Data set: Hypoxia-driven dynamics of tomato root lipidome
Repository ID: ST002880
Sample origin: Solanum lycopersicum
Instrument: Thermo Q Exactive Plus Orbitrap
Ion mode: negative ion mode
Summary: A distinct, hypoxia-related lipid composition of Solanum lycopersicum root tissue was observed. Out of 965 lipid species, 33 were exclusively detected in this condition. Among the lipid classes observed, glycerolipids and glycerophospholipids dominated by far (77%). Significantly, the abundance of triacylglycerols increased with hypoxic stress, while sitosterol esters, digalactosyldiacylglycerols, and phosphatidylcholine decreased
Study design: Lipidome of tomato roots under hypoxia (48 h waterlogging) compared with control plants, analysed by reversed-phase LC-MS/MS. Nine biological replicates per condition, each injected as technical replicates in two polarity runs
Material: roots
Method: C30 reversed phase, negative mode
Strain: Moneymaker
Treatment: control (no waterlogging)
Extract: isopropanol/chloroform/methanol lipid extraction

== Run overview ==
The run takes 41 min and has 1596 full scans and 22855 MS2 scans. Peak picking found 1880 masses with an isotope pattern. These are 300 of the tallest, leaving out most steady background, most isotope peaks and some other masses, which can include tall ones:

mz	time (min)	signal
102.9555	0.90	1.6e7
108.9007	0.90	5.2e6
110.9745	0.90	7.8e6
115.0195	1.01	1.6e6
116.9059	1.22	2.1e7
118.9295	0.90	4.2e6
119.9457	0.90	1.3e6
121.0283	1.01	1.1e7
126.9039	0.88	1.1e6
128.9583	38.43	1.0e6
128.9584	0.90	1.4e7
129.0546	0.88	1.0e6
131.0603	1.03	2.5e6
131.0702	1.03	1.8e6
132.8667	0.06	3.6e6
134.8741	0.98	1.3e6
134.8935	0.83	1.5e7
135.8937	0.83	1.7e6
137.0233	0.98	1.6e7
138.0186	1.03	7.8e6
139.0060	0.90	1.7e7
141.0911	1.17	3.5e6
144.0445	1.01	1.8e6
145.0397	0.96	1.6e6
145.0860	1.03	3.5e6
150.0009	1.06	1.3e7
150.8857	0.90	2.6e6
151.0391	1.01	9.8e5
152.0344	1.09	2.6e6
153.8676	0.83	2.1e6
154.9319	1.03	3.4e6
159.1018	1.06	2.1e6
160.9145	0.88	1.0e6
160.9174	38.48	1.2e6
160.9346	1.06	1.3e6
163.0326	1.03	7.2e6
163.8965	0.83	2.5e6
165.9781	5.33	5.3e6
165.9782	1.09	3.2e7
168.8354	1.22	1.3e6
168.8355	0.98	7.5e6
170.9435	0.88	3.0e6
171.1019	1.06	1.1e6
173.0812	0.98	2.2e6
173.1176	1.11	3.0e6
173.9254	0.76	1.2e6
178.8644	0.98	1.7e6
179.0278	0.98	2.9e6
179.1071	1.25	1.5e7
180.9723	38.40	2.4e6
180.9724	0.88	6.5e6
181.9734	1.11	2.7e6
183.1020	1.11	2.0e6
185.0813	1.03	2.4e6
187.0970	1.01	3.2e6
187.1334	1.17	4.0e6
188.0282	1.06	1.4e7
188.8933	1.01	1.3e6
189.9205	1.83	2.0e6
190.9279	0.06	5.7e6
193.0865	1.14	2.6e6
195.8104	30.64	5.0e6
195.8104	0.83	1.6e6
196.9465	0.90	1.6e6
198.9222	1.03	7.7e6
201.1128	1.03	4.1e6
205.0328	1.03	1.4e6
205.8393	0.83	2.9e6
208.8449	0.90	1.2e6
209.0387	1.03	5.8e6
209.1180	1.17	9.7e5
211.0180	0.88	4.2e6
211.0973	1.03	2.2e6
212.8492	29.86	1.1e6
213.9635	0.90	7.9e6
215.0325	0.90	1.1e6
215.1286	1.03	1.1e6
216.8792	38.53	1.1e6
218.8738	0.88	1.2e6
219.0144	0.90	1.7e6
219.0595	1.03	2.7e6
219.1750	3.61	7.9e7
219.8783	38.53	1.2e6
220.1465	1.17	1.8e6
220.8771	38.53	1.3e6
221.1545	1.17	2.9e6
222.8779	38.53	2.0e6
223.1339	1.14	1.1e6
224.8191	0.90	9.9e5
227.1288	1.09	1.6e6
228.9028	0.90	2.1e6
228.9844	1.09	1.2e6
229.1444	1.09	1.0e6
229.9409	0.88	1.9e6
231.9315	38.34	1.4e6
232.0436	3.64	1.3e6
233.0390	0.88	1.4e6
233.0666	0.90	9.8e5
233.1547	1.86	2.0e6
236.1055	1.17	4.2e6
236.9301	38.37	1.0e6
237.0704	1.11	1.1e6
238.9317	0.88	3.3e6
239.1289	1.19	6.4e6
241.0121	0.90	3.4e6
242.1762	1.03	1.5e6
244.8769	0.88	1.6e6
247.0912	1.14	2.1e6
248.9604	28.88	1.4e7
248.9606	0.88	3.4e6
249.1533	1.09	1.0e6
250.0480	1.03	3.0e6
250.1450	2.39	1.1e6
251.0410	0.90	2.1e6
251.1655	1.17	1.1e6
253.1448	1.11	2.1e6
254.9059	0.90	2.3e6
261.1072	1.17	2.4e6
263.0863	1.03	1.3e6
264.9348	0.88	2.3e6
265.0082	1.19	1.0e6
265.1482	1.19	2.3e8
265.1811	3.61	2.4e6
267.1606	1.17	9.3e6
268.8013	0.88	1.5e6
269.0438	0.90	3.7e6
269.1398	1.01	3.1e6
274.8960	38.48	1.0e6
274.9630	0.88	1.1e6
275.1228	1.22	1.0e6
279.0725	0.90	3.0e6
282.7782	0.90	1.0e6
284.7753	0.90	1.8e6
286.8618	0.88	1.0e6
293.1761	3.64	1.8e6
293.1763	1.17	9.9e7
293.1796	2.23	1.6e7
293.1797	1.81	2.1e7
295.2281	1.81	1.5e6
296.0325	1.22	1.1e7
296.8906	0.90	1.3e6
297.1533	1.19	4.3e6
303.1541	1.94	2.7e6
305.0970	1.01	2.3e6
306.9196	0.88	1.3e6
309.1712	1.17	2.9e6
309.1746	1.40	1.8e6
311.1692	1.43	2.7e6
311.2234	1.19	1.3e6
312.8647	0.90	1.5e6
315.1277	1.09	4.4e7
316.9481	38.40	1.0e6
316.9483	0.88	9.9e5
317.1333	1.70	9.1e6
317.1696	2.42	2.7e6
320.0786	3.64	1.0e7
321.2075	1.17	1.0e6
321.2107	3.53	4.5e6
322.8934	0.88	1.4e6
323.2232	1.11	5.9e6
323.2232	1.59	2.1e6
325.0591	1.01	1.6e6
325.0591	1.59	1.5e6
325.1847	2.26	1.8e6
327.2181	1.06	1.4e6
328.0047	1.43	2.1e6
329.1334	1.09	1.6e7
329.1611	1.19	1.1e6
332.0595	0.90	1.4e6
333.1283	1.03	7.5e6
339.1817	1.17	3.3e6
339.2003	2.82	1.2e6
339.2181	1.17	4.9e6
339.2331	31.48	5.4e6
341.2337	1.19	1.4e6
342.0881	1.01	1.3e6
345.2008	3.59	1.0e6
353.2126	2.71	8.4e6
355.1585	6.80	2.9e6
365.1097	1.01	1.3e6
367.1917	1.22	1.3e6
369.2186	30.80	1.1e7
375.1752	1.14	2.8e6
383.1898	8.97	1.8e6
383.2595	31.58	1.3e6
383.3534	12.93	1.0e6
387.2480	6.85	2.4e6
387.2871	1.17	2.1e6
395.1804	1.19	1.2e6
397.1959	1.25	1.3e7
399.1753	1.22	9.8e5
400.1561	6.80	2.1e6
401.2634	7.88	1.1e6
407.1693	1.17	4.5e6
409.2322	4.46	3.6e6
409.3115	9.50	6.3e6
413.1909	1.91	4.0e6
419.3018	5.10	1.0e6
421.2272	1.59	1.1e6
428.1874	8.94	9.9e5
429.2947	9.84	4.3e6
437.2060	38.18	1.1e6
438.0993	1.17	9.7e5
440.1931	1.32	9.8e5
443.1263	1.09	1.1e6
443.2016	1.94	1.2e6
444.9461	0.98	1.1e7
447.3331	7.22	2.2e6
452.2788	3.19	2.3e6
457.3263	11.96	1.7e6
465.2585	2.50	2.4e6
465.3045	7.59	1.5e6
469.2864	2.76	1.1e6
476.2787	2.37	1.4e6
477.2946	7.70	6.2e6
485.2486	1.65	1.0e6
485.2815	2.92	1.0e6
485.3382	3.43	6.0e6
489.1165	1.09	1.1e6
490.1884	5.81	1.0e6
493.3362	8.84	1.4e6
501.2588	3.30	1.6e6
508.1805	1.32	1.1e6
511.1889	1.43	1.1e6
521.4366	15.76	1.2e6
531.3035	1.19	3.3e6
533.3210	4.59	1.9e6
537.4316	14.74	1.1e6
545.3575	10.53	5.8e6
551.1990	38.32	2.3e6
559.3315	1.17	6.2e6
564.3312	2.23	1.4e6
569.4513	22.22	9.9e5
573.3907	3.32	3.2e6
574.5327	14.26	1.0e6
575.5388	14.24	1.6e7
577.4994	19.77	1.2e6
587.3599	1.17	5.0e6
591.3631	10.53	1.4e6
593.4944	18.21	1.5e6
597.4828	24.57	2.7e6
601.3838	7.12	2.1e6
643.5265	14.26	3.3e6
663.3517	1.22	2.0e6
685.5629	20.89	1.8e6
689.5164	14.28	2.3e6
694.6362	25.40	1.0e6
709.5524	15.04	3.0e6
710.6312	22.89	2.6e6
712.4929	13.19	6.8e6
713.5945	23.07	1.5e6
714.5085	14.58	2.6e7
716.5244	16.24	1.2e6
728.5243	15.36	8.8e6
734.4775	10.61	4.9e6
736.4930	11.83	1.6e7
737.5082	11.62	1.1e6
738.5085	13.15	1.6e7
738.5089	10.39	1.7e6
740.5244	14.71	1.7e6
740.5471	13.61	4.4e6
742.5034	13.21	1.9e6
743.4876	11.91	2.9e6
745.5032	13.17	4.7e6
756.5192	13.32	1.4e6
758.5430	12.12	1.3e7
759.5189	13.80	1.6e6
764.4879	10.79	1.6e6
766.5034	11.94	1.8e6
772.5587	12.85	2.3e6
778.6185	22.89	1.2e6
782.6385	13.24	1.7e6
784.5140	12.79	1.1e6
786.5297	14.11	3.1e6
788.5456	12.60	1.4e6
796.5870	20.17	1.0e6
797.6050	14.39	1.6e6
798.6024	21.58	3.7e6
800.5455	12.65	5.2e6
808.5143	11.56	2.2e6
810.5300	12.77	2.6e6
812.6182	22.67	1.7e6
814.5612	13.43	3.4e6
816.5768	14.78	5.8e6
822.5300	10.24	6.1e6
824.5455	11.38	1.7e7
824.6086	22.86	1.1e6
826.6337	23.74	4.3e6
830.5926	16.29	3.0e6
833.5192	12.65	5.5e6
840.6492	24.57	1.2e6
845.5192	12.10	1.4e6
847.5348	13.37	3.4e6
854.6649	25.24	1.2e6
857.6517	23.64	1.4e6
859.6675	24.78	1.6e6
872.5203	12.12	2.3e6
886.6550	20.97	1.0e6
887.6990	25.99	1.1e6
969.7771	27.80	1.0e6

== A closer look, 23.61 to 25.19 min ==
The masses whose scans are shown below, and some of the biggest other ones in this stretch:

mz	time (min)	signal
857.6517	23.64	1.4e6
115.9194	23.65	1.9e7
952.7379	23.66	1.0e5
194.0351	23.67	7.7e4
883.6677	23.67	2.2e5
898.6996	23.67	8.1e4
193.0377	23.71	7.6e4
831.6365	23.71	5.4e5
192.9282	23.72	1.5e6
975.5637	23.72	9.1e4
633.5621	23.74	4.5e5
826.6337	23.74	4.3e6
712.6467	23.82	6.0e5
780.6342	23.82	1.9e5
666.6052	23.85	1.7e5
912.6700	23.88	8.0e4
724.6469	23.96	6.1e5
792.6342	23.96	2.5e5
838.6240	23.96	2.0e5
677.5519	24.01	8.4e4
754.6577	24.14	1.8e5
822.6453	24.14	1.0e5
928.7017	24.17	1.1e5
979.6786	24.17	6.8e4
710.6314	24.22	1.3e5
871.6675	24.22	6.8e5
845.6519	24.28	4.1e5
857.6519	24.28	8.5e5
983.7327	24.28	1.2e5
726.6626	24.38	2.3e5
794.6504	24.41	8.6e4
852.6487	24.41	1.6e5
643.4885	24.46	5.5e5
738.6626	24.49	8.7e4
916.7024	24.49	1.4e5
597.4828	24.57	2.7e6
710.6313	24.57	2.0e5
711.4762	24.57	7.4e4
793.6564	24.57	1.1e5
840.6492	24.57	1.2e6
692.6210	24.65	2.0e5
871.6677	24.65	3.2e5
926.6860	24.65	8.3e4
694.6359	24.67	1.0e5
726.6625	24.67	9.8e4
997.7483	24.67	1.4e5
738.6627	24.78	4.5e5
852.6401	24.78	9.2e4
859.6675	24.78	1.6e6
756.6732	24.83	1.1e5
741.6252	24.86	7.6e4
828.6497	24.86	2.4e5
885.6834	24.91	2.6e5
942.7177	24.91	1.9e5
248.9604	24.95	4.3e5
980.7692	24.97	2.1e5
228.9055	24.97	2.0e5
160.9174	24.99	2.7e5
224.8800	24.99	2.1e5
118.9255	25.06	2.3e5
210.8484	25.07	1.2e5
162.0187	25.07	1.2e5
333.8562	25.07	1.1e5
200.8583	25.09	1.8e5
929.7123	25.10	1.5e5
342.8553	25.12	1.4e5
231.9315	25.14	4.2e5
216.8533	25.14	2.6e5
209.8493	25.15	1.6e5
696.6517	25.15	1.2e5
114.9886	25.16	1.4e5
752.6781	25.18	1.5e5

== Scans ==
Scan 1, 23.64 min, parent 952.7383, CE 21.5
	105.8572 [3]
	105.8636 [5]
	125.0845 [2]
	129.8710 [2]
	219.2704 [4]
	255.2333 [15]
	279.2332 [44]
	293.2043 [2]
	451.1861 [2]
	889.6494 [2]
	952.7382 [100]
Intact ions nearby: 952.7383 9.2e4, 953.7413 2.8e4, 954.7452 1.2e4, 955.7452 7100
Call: Likely formula C55H104NO9P ([M-H]-, ion C55H103NO9P-). Estimated probability 0.95.
Peak assignments:
- 952.7382: C55H103NO9P- (precursor)
- 279.2332: C18H31O2-
- 255.2333: C16H31O2-
Chance of each structure for C55H104NO9P [M-H]-:
- CCCCCC=CCC=CCCCCCCCC(=O)OCC(COP(=O)(O)OCCNC(=O)CCCCCCCCCCCCCCC)OC(=O)CCCCCCCCCCCCCCC 0.19
- CCCCCCC=CC=CCCCCCCCC(=O)OC(COC(=O)CCCCCCCCCCCCCCC)COP(=O)(O)OCCNC(=O)CCCCCCCCCCCCCCC 0.18
- CCCCCC=CCC=CCCCCCCCC(=O)OCC(COP(=O)(O)OCCNC(=O)CCCCCCCCCCCCCCCCC)OC(=O)CCCCCCCCCCCCC 0.04
- other 0.59

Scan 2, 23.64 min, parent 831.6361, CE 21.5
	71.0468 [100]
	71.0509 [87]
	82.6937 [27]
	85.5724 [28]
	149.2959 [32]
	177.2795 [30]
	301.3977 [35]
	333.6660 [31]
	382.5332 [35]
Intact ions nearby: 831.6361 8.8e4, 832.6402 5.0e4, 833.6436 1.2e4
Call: Ion formula probably C50H87O9-. This scan alone may not settle the call. Much of the strong signal is not assigned to this ion.

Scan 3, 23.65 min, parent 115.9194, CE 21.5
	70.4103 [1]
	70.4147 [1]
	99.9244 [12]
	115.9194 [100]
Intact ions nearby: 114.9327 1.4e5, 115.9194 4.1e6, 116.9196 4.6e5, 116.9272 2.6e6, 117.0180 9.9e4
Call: Likely inorganic or metal-containing ion. This scan alone may not settle the call. Estimated probability 0.78.

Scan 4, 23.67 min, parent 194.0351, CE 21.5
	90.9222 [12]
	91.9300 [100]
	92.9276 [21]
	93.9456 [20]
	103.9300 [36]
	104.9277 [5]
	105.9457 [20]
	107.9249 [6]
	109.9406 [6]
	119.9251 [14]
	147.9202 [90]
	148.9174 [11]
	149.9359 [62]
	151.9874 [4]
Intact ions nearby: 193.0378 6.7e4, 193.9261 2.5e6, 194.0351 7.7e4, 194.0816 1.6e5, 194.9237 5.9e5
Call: Likely inorganic or metal-containing ion. Estimated probability 0.80. The spectrum may be mixed.

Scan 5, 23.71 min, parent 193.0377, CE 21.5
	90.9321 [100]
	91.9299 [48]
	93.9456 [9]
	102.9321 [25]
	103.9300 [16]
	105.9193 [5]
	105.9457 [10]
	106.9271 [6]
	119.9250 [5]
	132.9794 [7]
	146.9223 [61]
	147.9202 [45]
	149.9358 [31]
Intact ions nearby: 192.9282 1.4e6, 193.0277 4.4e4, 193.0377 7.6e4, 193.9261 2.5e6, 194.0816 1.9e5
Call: Likely inorganic or metal-containing ion. Estimated probability 0.80. The spectrum may be mixed.

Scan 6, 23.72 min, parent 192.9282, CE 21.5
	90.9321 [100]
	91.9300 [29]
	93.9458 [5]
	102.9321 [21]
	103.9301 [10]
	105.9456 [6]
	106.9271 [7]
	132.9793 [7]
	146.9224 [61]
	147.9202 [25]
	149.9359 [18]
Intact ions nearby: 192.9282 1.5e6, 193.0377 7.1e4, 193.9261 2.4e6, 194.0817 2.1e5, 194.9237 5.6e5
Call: Likely inorganic or metal-containing ion. Estimated probability 0.80.

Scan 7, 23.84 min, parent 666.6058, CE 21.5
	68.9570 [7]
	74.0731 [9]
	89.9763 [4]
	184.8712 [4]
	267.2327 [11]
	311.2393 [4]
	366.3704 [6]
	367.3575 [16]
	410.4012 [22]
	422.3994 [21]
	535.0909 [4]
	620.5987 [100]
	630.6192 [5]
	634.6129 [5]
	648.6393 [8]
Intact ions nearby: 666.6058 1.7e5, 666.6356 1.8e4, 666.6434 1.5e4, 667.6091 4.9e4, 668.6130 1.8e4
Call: Composition C41H80NO5-; not identified further. Estimated probability 0.97.
Peak assignments:
- 620.5987: C40H78NO3- loss of CH2O2
- 422.3994: C27H52NO2-
- 410.4012: C26H52NO2-
- 367.3575: C24H47O2-
- 267.2327: C17H31O2-

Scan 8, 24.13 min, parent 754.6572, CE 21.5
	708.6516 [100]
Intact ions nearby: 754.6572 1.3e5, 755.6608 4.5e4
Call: Composition C45H88NO7-; not identified further. Estimated probability 0.97.
Peak assignments:
- 708.6516: C44H86NO5- loss of CH2O2

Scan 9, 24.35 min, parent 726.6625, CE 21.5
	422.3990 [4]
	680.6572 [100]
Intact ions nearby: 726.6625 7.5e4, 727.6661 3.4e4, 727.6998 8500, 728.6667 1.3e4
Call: Composition C44H88NO6-; not identified further. Estimated probability 1.00.
Peak assignments:
- 680.6572: C43H86NO4- loss of CH2O2

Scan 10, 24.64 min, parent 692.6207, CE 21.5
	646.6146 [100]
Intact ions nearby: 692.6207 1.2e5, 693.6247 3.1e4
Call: Composition C43H82NO5-; not identified further. Estimated probability 0.96.
Peak assignments:
- 646.6146: C42H80NO3- loss of CH2O2

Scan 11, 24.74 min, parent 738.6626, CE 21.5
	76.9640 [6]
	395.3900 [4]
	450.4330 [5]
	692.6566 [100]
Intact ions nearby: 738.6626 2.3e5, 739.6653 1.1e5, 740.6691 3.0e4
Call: Composition C45H88NO6-; not identified further. Estimated probability 1.00.
Peak assignments:
- 692.6566: C44H86NO4- loss of CH2O2
- 450.4330: C29H56NO2-
- 395.3900: C26H51O2-

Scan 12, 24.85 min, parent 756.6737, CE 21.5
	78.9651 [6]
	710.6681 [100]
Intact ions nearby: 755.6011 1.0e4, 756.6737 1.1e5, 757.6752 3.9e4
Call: Composition C45H90NO7-; not identified further. Estimated probability 0.97.
Peak assignments:
- 710.6681: C44H88NO5- loss of CH2O2

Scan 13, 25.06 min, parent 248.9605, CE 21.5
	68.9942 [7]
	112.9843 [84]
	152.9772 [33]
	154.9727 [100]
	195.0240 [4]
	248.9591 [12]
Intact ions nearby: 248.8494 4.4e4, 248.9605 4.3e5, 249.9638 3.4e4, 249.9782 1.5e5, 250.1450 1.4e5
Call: Likely inorganic or metal-containing ion. Estimated probability 0.80.

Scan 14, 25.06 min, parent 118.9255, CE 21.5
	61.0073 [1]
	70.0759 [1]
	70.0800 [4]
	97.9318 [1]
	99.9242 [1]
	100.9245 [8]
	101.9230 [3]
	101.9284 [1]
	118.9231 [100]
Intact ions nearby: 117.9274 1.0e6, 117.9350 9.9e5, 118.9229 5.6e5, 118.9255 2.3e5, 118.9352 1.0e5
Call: Likely inorganic or metal-containing ion. Estimated probability 0.80.

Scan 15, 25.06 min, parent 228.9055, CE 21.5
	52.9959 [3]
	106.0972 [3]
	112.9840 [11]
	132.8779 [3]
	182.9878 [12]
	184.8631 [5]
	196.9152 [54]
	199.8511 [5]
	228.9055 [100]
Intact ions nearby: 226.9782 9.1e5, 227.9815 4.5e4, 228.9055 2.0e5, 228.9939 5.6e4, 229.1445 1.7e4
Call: Likely inorganic or metal-containing ion. Estimated probability 0.80.

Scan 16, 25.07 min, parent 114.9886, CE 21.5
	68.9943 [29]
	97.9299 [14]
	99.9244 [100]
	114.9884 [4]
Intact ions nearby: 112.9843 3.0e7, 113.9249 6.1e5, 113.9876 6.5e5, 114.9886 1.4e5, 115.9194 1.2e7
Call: Likely inorganic or metal-containing ion. This scan alone may not settle the call. Estimated probability 0.78. The spectrum may be mixed.

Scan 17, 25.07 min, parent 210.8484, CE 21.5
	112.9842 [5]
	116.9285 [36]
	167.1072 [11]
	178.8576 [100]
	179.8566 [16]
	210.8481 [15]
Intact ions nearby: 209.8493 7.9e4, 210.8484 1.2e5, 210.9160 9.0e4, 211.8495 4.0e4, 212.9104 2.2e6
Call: Likely inorganic or metal-containing ion. Estimated probability 0.80. The spectrum may be mixed.

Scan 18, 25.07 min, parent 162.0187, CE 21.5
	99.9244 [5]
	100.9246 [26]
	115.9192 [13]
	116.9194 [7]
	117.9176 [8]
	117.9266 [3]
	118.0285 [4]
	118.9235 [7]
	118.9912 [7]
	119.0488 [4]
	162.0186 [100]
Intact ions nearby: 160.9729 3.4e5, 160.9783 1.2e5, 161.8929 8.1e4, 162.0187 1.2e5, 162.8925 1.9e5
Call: Likely inorganic or metal-containing ion. Estimated probability 0.80. The spectrum may be mixed.

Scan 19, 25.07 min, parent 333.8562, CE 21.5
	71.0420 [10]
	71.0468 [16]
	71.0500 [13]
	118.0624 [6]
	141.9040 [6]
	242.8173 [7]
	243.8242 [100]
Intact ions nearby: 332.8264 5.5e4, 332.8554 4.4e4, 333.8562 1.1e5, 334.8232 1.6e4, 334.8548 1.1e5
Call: Likely inorganic or metal-containing ion. Estimated probability 0.80.

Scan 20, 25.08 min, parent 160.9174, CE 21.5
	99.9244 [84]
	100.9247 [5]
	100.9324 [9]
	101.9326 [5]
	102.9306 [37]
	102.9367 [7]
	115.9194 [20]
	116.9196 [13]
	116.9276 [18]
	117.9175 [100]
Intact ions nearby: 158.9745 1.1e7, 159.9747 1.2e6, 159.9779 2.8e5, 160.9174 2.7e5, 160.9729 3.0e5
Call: Likely inorganic or metal-containing ion. Estimated probability 0.80. The spectrum may be mixed.

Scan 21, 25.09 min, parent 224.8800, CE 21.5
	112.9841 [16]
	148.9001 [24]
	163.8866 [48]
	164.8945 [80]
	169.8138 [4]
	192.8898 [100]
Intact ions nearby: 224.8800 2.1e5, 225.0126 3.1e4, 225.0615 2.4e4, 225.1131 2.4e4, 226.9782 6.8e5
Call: Likely inorganic or metal-containing ion. Estimated probability 0.80.

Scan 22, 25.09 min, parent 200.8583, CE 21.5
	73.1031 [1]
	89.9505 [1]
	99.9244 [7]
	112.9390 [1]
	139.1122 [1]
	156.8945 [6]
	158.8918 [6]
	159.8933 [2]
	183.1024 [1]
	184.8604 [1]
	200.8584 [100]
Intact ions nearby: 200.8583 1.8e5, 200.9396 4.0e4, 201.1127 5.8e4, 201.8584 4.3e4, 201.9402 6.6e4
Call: Likely inorganic or metal-containing ion. Estimated probability 0.80.

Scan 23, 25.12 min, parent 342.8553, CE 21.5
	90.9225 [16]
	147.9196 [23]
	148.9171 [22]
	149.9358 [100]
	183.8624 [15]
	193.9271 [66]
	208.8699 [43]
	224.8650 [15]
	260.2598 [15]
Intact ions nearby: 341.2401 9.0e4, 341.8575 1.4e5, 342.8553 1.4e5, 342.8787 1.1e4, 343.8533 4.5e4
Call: Likely inorganic or metal-containing ion. Estimated probability 0.80.

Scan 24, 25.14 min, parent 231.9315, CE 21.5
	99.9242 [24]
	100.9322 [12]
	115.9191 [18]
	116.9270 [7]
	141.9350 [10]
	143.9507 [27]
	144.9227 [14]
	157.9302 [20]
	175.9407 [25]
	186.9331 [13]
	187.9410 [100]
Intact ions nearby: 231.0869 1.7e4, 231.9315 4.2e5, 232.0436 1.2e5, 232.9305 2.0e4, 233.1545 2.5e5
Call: Likely inorganic or metal-containing ion. Estimated probability 0.80.

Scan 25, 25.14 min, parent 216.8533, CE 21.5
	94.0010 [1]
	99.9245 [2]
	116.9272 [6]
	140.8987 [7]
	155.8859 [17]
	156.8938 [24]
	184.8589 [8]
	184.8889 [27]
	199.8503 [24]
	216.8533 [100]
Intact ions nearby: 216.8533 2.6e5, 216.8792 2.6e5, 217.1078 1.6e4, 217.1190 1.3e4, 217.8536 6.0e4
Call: Likely inorganic or metal-containing ion. Estimated probability 0.80. The spectrum may be mixed.

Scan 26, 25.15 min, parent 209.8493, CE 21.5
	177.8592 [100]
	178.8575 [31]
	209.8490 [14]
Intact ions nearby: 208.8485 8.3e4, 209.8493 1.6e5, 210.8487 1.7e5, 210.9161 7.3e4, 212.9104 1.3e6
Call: Likely inorganic or metal-containing ion. This scan alone may not settle the call. Estimated probability 0.78.

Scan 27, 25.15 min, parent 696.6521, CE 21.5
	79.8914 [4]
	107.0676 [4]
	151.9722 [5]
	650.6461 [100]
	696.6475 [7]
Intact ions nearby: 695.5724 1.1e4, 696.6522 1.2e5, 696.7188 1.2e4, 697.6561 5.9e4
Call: Composition C43H86NO5-; not identified further. Estimated probability 0.99.
Peak assignments:
- 696.6475: C43H86NO5- (precursor)
- 650.6461: C42H84NO3- loss of CH2O2

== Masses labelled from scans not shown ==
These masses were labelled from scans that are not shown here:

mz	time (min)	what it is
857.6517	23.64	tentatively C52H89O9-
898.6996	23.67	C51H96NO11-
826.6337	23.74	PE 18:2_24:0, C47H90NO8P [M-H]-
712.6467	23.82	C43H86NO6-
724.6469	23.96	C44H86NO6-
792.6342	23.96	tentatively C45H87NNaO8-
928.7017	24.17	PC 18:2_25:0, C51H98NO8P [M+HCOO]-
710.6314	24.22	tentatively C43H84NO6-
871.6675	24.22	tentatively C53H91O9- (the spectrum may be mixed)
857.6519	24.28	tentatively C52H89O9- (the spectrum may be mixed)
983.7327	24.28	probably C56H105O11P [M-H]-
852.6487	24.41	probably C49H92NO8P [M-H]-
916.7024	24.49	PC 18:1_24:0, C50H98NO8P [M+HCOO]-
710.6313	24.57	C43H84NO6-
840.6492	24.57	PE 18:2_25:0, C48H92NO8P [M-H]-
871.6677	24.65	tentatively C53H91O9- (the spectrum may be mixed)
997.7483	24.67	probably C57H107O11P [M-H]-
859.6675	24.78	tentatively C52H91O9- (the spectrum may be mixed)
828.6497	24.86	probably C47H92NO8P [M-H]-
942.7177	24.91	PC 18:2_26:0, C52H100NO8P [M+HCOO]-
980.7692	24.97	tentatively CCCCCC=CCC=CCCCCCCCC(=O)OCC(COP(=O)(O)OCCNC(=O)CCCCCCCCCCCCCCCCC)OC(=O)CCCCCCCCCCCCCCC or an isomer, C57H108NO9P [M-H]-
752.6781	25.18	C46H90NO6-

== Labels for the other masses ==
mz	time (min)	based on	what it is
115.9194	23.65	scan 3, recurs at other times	probably an inorganic or metal-containing ion (perhaps background, or a peak's tail)
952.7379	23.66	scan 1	probably C55H104NO9P [M-H]-
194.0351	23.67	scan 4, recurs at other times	probably an inorganic or metal-containing ion (perhaps background, or a peak's tail)
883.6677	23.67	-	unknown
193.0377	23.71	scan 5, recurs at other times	probably an inorganic or metal-containing ion (perhaps background, or a peak's tail)
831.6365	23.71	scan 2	tentatively C50H87O9- (the spectrum may be mixed)
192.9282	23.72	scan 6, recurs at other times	probably an inorganic or metal-containing ion (perhaps background, or a peak's tail)
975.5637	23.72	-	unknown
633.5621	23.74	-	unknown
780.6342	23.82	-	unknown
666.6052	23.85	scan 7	C41H80NO5-
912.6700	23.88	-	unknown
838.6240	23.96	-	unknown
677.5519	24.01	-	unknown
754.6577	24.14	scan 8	C45H88NO7-
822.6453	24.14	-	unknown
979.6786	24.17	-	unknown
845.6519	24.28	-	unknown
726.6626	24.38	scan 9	C44H88NO6-
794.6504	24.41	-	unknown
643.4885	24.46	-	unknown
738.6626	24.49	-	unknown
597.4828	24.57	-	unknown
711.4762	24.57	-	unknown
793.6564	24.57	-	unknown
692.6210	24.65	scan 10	C43H82NO5-
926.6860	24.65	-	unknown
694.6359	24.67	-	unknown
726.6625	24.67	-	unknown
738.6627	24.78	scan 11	C45H88NO6-
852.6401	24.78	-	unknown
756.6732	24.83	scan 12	C45H90NO7-
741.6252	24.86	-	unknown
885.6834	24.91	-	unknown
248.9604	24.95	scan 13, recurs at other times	probably an inorganic or metal-containing ion (perhaps background, or a peak's tail)
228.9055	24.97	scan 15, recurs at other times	probably an inorganic or metal-containing ion (perhaps background, or a peak's tail)
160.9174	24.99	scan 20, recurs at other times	probably an inorganic or metal-containing ion (perhaps background, or a peak's tail)
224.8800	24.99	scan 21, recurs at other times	probably an inorganic or metal-containing ion (perhaps background, or a peak's tail)
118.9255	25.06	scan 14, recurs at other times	probably an inorganic or metal-containing ion (perhaps background, or a peak's tail)
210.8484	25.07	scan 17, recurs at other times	probably an inorganic or metal-containing ion (perhaps background, or a peak's tail)
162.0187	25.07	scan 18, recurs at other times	probably an inorganic or metal-containing ion (perhaps background, or a peak's tail)
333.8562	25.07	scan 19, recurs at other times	probably an inorganic or metal-containing ion (perhaps background, or a peak's tail)
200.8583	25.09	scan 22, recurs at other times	probably an inorganic or metal-containing ion (perhaps background, or a peak's tail)
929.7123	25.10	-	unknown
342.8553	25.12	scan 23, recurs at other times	probably an inorganic or metal-containing ion (perhaps background, or a peak's tail)
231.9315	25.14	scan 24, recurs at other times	probably an inorganic or metal-containing ion (perhaps background, or a peak's tail)
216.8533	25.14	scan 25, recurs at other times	probably an inorganic or metal-containing ion (perhaps background, or a peak's tail)
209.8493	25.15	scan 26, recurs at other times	probably an inorganic or metal-containing ion (perhaps background, or a peak's tail)
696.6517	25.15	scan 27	C43H86NO5-
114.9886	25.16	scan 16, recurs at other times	probably an inorganic or metal-containing ion (perhaps background, or a peak's tail)